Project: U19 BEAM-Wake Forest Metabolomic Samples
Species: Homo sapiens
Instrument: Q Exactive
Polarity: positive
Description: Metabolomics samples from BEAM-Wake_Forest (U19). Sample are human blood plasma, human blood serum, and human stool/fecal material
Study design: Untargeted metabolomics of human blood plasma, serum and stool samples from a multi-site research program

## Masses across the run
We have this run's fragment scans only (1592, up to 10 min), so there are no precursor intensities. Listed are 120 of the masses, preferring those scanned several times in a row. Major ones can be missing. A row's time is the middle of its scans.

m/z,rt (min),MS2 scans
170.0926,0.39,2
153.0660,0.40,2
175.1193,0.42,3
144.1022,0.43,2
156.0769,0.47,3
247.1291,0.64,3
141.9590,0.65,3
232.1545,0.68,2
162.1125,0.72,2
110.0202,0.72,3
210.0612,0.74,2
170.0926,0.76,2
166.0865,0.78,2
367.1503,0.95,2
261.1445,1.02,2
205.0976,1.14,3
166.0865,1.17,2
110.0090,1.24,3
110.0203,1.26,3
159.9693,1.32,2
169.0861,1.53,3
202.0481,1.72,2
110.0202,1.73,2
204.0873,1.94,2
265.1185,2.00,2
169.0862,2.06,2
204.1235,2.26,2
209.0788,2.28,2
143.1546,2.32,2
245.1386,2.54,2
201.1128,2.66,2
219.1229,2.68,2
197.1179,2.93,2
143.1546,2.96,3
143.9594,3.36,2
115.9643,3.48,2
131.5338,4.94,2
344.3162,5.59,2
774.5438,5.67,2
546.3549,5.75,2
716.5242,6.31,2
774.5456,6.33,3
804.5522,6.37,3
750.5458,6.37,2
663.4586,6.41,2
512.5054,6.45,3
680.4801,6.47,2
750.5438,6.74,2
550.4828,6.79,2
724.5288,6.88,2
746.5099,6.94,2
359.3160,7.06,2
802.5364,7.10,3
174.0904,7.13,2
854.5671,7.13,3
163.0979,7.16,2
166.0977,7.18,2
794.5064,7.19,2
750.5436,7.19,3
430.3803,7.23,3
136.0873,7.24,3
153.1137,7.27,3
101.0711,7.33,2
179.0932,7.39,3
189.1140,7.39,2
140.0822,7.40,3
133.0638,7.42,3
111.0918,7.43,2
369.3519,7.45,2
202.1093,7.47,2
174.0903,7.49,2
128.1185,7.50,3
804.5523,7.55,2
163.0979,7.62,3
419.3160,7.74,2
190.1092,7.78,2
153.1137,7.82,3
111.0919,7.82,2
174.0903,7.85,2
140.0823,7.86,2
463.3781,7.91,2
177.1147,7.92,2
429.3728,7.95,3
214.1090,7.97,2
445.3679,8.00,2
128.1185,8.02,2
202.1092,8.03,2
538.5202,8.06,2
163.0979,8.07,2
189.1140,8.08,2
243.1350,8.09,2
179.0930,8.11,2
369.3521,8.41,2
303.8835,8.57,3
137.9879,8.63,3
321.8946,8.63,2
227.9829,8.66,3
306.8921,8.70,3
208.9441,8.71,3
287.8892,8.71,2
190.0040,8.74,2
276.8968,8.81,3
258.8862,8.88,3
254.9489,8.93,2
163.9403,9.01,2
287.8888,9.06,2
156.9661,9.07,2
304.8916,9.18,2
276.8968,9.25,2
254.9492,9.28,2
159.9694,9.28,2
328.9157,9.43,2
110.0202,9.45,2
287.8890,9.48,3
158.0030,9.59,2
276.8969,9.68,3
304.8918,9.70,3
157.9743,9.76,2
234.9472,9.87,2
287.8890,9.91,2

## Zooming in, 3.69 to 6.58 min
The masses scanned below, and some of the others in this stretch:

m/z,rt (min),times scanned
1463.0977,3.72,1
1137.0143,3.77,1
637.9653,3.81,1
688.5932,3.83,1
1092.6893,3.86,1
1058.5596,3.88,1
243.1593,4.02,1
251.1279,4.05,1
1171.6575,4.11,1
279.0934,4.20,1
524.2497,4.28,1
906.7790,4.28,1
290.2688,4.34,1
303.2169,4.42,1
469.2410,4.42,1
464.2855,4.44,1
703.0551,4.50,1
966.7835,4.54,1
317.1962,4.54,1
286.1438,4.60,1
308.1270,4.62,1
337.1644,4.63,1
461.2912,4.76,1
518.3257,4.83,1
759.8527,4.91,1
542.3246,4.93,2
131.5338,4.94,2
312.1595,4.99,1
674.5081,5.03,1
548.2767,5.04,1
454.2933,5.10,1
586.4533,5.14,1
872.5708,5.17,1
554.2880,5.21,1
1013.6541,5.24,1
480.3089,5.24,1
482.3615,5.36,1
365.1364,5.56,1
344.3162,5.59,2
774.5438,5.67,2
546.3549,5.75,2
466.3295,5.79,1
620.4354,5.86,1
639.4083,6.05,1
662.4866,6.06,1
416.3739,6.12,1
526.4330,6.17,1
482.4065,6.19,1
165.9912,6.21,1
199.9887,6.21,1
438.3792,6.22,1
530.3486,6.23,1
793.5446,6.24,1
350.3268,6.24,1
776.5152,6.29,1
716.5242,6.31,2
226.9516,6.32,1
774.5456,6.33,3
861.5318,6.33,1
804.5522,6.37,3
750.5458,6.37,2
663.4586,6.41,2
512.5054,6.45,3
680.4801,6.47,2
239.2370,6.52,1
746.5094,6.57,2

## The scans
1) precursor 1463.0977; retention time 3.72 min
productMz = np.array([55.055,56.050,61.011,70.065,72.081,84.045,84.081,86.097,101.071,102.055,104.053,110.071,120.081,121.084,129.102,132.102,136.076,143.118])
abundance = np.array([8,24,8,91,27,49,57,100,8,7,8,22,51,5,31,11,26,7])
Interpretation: Fragments with one fitting formula: 120.081 C8H10N+, 86.097 C5H12N+, 84.081 C5H10N+, 84.045 C4H6NO+, 70.065 C4H8N+. Commonly read as 120.081 (phenylalanine immonium), 86.097 (leucine or isoleucine immonium), 84.081 (lysine or pipecolate immonium), though other structures fit.

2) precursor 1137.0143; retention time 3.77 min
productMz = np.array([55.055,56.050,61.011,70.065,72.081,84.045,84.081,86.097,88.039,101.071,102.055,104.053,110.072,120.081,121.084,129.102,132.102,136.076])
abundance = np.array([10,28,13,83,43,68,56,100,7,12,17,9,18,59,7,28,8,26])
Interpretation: Fragments with one fitting formula: 120.081 C8H10N+, 86.097 C5H12N+, 84.081 C5H10N+, 84.045 C4H6NO+, 70.065 C4H8N+. Commonly read as 120.081 (phenylalanine immonium), 86.097 (leucine or isoleucine immonium), 84.081 (lysine or pipecolate immonium), though other structures fit.

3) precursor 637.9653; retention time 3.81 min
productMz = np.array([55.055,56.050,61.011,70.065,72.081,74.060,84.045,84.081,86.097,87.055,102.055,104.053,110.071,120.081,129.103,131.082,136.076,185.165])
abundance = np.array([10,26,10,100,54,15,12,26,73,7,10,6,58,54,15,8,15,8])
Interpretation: Fragments with one fitting formula: 120.081 C8H10N+, 110.071 C5H8N3+, 86.097 C5H12N+, 72.081 C4H10N+, 70.065 C4H8N+. Commonly read as 120.081 (phenylalanine immonium), 110.071 (histidine immonium), 86.097 (leucine or isoleucine immonium), though other structures fit.

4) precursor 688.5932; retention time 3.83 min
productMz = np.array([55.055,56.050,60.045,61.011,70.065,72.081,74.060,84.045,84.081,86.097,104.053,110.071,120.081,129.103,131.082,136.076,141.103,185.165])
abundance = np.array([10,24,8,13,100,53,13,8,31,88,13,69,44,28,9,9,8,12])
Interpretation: Fragments with one fitting formula: 120.081 C8H10N+, 110.071 C5H8N3+, 86.097 C5H12N+, 72.081 C4H10N+, 70.065 C4H8N+. Commonly read as 120.081 (phenylalanine immonium), 110.071 (histidine immonium), 86.097 (leucine or isoleucine immonium), though other structures fit.

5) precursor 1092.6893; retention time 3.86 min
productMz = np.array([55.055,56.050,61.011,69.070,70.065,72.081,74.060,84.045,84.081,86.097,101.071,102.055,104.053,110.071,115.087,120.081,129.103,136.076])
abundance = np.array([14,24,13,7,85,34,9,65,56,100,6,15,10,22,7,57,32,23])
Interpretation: Fragments with one fitting formula: 120.081 C8H10N+, 86.097 C5H12N+, 84.081 C5H10N+, 84.045 C4H6NO+, 70.065 C4H8N+. Commonly read as 120.081 (phenylalanine immonium), 86.097 (leucine or isoleucine immonium), 84.081 (lysine or pipecolate immonium), though other structures fit.

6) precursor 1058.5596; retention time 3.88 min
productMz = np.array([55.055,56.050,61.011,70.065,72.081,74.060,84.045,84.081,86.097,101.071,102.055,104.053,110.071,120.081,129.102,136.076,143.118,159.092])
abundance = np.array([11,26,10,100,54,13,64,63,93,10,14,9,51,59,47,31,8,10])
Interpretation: Fragments with one fitting formula: 120.081 C8H10N+, 86.097 C5H12N+, 84.081 C5H10N+, 84.045 C4H6NO+, 70.065 C4H8N+. Commonly read as 120.081 (phenylalanine immonium), 86.097 (leucine or isoleucine immonium), 84.081 (lysine or pipecolate immonium), though other structures fit.

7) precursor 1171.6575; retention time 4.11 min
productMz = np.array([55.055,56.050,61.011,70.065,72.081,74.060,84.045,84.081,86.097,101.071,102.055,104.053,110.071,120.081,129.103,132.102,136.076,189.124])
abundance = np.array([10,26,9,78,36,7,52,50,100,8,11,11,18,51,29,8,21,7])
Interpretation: Fragments with one fitting formula: 120.081 C8H10N+, 86.097 C5H12N+, 84.081 C5H10N+, 84.045 C4H6NO+, 70.065 C4H8N+. Commonly read as 120.081 (phenylalanine immonium), 86.097 (leucine or isoleucine immonium), 84.081 (lysine or pipecolate immonium), though other structures fit.

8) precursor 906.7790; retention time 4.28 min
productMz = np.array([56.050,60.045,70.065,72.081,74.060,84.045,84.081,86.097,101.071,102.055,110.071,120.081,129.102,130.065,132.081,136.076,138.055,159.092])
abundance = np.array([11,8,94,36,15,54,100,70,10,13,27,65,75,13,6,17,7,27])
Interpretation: Fragments with one fitting formula: 129.102 C6H13N2O+, 120.081 C8H10N+, 86.097 C5H12N+, 84.081 C5H10N+, 70.065 C4H8N+. Commonly read as 120.081 (phenylalanine immonium), 86.097 (leucine or isoleucine immonium), 84.081 (lysine or pipecolate immonium), though other structures fit.

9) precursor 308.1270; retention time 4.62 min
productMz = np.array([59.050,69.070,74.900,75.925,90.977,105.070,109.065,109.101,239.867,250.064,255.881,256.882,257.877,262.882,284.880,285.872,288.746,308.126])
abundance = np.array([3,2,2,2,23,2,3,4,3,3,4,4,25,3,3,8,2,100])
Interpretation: Ion formula probably C17H19NNaO3+. This ion alone may not settle the call.

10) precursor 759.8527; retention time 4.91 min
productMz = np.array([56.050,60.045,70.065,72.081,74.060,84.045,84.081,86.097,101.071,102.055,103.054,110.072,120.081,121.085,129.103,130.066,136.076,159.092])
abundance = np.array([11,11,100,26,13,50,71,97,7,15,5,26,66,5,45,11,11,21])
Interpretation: Fragments with one fitting formula: 120.081 C8H10N+, 86.097 C5H12N+, 84.081 C5H10N+, 84.045 C4H6NO+, 70.065 C4H8N+. Commonly read as 120.081 (phenylalanine immonium), 86.097 (leucine or isoleucine immonium), 84.081 (lysine or pipecolate immonium), though other structures fit.

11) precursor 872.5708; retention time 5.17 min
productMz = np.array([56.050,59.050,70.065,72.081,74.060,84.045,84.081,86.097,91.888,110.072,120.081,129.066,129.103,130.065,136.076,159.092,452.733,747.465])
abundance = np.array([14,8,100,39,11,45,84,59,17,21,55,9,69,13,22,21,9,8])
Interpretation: Fragments with one fitting formula: 129.103 C6H13N2O+, 120.081 C8H10N+, 86.097 C5H12N+, 84.081 C5H10N+, 70.065 C4H8N+. Commonly read as 120.081 (phenylalanine immonium), 86.097 (leucine or isoleucine immonium), 84.081 (lysine or pipecolate immonium), though other structures fit.

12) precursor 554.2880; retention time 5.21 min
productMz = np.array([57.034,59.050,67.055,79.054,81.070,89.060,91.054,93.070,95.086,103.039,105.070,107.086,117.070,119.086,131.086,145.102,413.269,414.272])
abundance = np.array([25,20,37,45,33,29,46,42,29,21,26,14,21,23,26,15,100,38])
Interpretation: Mass differences fit C2H8NO4P to 413.269. Fragments with one fitting formula: 93.070 C7H9+, 91.054 C7H7+, 81.070 C6H9+, 79.054 C6H7+, 67.055 C5H7+. Commonly read as 91.054 (benzyl or tropylium), though other structures fit.

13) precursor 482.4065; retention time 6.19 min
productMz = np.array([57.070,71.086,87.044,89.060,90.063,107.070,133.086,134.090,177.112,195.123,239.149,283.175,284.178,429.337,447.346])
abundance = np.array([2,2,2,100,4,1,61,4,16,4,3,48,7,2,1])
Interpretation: Ion C25H56NO7+, likely [M+NH4]+ of C25H52O7; structure open. Class: Organooxygen compounds.
Candidates for C25H52O7 [M+NH4]+, with the chance of each:
- CCCCCCCCCCCCCOCCOCCOCCOCCOCCOCCO: 27%
- CCCCCCCCCCCC(C)OCCOCCOCCOCCOCCOCCO (in silico): 8%
- none of these: 65%

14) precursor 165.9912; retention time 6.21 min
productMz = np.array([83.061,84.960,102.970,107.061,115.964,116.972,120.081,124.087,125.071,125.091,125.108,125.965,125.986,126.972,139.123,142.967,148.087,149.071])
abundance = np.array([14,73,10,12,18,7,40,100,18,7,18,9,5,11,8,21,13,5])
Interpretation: Unknown.

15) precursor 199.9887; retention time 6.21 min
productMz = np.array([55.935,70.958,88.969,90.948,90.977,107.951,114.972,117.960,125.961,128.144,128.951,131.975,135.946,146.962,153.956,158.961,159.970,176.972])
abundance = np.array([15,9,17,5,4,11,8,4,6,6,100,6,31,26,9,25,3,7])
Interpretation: Likely inorganic or metal-containing ion.

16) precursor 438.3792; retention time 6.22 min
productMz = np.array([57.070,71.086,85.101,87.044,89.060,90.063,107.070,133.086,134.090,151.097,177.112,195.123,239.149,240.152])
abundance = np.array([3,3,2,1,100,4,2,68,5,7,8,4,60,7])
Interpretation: Ion C23H52NO6+, likely [M+NH4]+ of C23H48O6; structure open. Class: Organooxygen compounds.
Candidates for C23H48O6 [M+NH4]+, with the chance of each:
- 2-[2-[2-[2-(2-tridecoxyethoxy)ethoxy]ethoxy]ethoxy]ethanol, CCCCCCCCCCCCCOCCOCCOCCOCCOCCO: 20%
- CCCCCCCCCCCC(C)OCCOCCOCCOCCOCCO (in silico): 11%
- none of these: 69%

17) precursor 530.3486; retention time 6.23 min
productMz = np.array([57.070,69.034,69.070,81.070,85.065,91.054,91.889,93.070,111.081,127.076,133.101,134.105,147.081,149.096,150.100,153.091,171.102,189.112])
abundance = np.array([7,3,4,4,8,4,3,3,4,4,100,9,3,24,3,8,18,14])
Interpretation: Ion C31H48NO6+, likely [M+NH4]+ of C31H44O6; structure open. Class: Benzene and substituted derivatives.

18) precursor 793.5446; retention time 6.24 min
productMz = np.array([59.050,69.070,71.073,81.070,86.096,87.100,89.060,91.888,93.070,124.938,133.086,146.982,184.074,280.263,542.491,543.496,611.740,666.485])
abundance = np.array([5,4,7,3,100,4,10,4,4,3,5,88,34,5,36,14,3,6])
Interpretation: Fragments with one fitting formula: 133.086 C6H13O3+, 89.060 C4H9O2+, 86.096 C5H12N+.

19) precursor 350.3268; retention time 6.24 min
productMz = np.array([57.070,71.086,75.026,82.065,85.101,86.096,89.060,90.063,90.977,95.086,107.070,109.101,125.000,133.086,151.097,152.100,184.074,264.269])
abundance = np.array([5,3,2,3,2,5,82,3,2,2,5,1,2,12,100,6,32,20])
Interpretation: Fragments with one fitting formula: 151.097 C6H15O4+, 133.086 C6H13O3+, 89.060 C4H9O2+, 86.096 C5H12N+. Commonly read as 89.060 (polyethylene glycol unit), though other structures fit.

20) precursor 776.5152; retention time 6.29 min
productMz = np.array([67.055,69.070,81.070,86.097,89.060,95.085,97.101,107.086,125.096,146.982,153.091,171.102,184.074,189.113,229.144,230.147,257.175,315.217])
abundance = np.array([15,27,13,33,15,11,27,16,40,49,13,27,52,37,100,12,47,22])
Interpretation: Fragments with one fitting formula: 171.102 C9H15O3+, 125.096 C8H13O+, 97.101 C7H13+, 86.097 C5H12N+, 69.070 C5H9+.

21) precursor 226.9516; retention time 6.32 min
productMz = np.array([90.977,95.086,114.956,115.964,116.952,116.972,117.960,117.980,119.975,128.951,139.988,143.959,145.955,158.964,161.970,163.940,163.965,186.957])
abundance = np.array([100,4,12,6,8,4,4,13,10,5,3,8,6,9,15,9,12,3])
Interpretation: Likely salt cluster ion.

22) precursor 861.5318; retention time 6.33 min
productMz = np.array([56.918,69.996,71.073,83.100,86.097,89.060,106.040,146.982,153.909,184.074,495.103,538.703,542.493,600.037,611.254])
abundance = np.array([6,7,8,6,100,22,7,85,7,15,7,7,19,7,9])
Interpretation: Fragments with one fitting formula: 89.060 C4H9O2+, 86.097 C5H12N+. Commonly read as 89.060 (polyethylene glycol unit), though other structures fit.

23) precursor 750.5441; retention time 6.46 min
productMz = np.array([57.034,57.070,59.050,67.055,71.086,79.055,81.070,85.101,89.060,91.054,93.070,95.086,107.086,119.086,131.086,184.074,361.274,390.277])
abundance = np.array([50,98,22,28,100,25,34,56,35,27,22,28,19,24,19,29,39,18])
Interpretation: The ion is C43H77NO7P+. Class: Glycerophospholipids.

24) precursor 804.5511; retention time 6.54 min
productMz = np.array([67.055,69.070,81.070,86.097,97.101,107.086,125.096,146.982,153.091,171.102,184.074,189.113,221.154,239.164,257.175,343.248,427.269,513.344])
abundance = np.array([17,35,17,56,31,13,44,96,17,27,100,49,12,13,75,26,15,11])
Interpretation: Ion formula probably C44H80NNaO8P+. This spectrum alone may not be enough to confirm it.

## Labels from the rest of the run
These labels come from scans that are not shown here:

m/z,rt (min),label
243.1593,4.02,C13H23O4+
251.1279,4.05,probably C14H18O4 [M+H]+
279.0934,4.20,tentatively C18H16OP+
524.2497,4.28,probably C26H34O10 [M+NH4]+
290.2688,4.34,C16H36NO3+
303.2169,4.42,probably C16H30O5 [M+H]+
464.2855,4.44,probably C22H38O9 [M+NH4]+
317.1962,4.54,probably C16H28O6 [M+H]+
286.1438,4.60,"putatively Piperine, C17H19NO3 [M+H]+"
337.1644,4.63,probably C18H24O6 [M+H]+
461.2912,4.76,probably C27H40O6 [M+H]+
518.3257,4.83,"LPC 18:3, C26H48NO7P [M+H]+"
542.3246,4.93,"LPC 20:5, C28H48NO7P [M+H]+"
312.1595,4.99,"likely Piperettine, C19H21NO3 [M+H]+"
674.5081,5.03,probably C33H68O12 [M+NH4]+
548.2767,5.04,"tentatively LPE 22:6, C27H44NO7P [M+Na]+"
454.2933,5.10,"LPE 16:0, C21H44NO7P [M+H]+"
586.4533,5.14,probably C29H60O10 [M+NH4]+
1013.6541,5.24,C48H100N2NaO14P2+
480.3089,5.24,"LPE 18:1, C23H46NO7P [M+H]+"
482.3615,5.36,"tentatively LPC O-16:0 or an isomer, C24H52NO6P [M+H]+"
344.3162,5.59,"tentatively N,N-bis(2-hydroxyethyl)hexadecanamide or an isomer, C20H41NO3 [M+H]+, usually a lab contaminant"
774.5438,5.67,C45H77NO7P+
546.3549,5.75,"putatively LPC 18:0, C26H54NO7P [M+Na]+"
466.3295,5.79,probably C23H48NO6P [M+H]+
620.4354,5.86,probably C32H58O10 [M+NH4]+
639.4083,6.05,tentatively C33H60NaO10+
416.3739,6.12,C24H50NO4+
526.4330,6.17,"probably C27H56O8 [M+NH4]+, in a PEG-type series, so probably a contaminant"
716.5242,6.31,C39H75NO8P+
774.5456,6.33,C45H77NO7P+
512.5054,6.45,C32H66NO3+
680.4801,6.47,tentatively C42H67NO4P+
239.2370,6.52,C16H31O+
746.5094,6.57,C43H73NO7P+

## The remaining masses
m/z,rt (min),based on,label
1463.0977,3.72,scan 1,no label
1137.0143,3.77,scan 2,no label
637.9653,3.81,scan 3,no label
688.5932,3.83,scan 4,no label
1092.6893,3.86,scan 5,no label
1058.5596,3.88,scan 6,no label
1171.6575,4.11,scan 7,no label
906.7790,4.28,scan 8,no label
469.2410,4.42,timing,probably [M+Na]+ of the molecule that gives 464.2855 (C22H38O9)
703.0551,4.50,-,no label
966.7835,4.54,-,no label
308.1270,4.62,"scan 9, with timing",probably [M+Na]+ of the molecule that gives 286.1438 (putatively Piperine)
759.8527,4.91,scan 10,no label
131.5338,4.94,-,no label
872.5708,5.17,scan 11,no label
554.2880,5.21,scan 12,no label
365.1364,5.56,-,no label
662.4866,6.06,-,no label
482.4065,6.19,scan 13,"probably C25H52O7 [M+NH4]+, in a PEG-type series, so probably a contaminant"
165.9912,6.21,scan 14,no label
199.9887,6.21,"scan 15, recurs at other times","probably an inorganic or metal-containing ion (perhaps background, or a peak's tail)"
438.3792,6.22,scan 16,"probably C23H48O6 [M+NH4]+, in a PEG-type series, so probably a contaminant"
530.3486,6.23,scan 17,probably C31H44O6 [M+NH4]+
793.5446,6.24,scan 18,no label
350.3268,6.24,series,"probably a PEG-type polymer or detergent, in a series with steps of C2H4O"
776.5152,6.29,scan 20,no label
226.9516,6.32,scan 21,probably a salt cluster ion
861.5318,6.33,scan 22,no label
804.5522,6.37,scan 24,tentatively C44H80NNaO8P+
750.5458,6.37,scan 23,C43H77NO7P+
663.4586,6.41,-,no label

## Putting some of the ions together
- At 4.44 min, 2 masses probably come from one molecule, C22H38O9: 464.2855 [M+NH4]+ and 469.2410 [M+Na]+.
- At 4.60 min, 2 masses probably come from one molecule, putatively Piperine (C17H19NO3): 286.1438 [M+H]+ and 308.1270 [M+Na]+.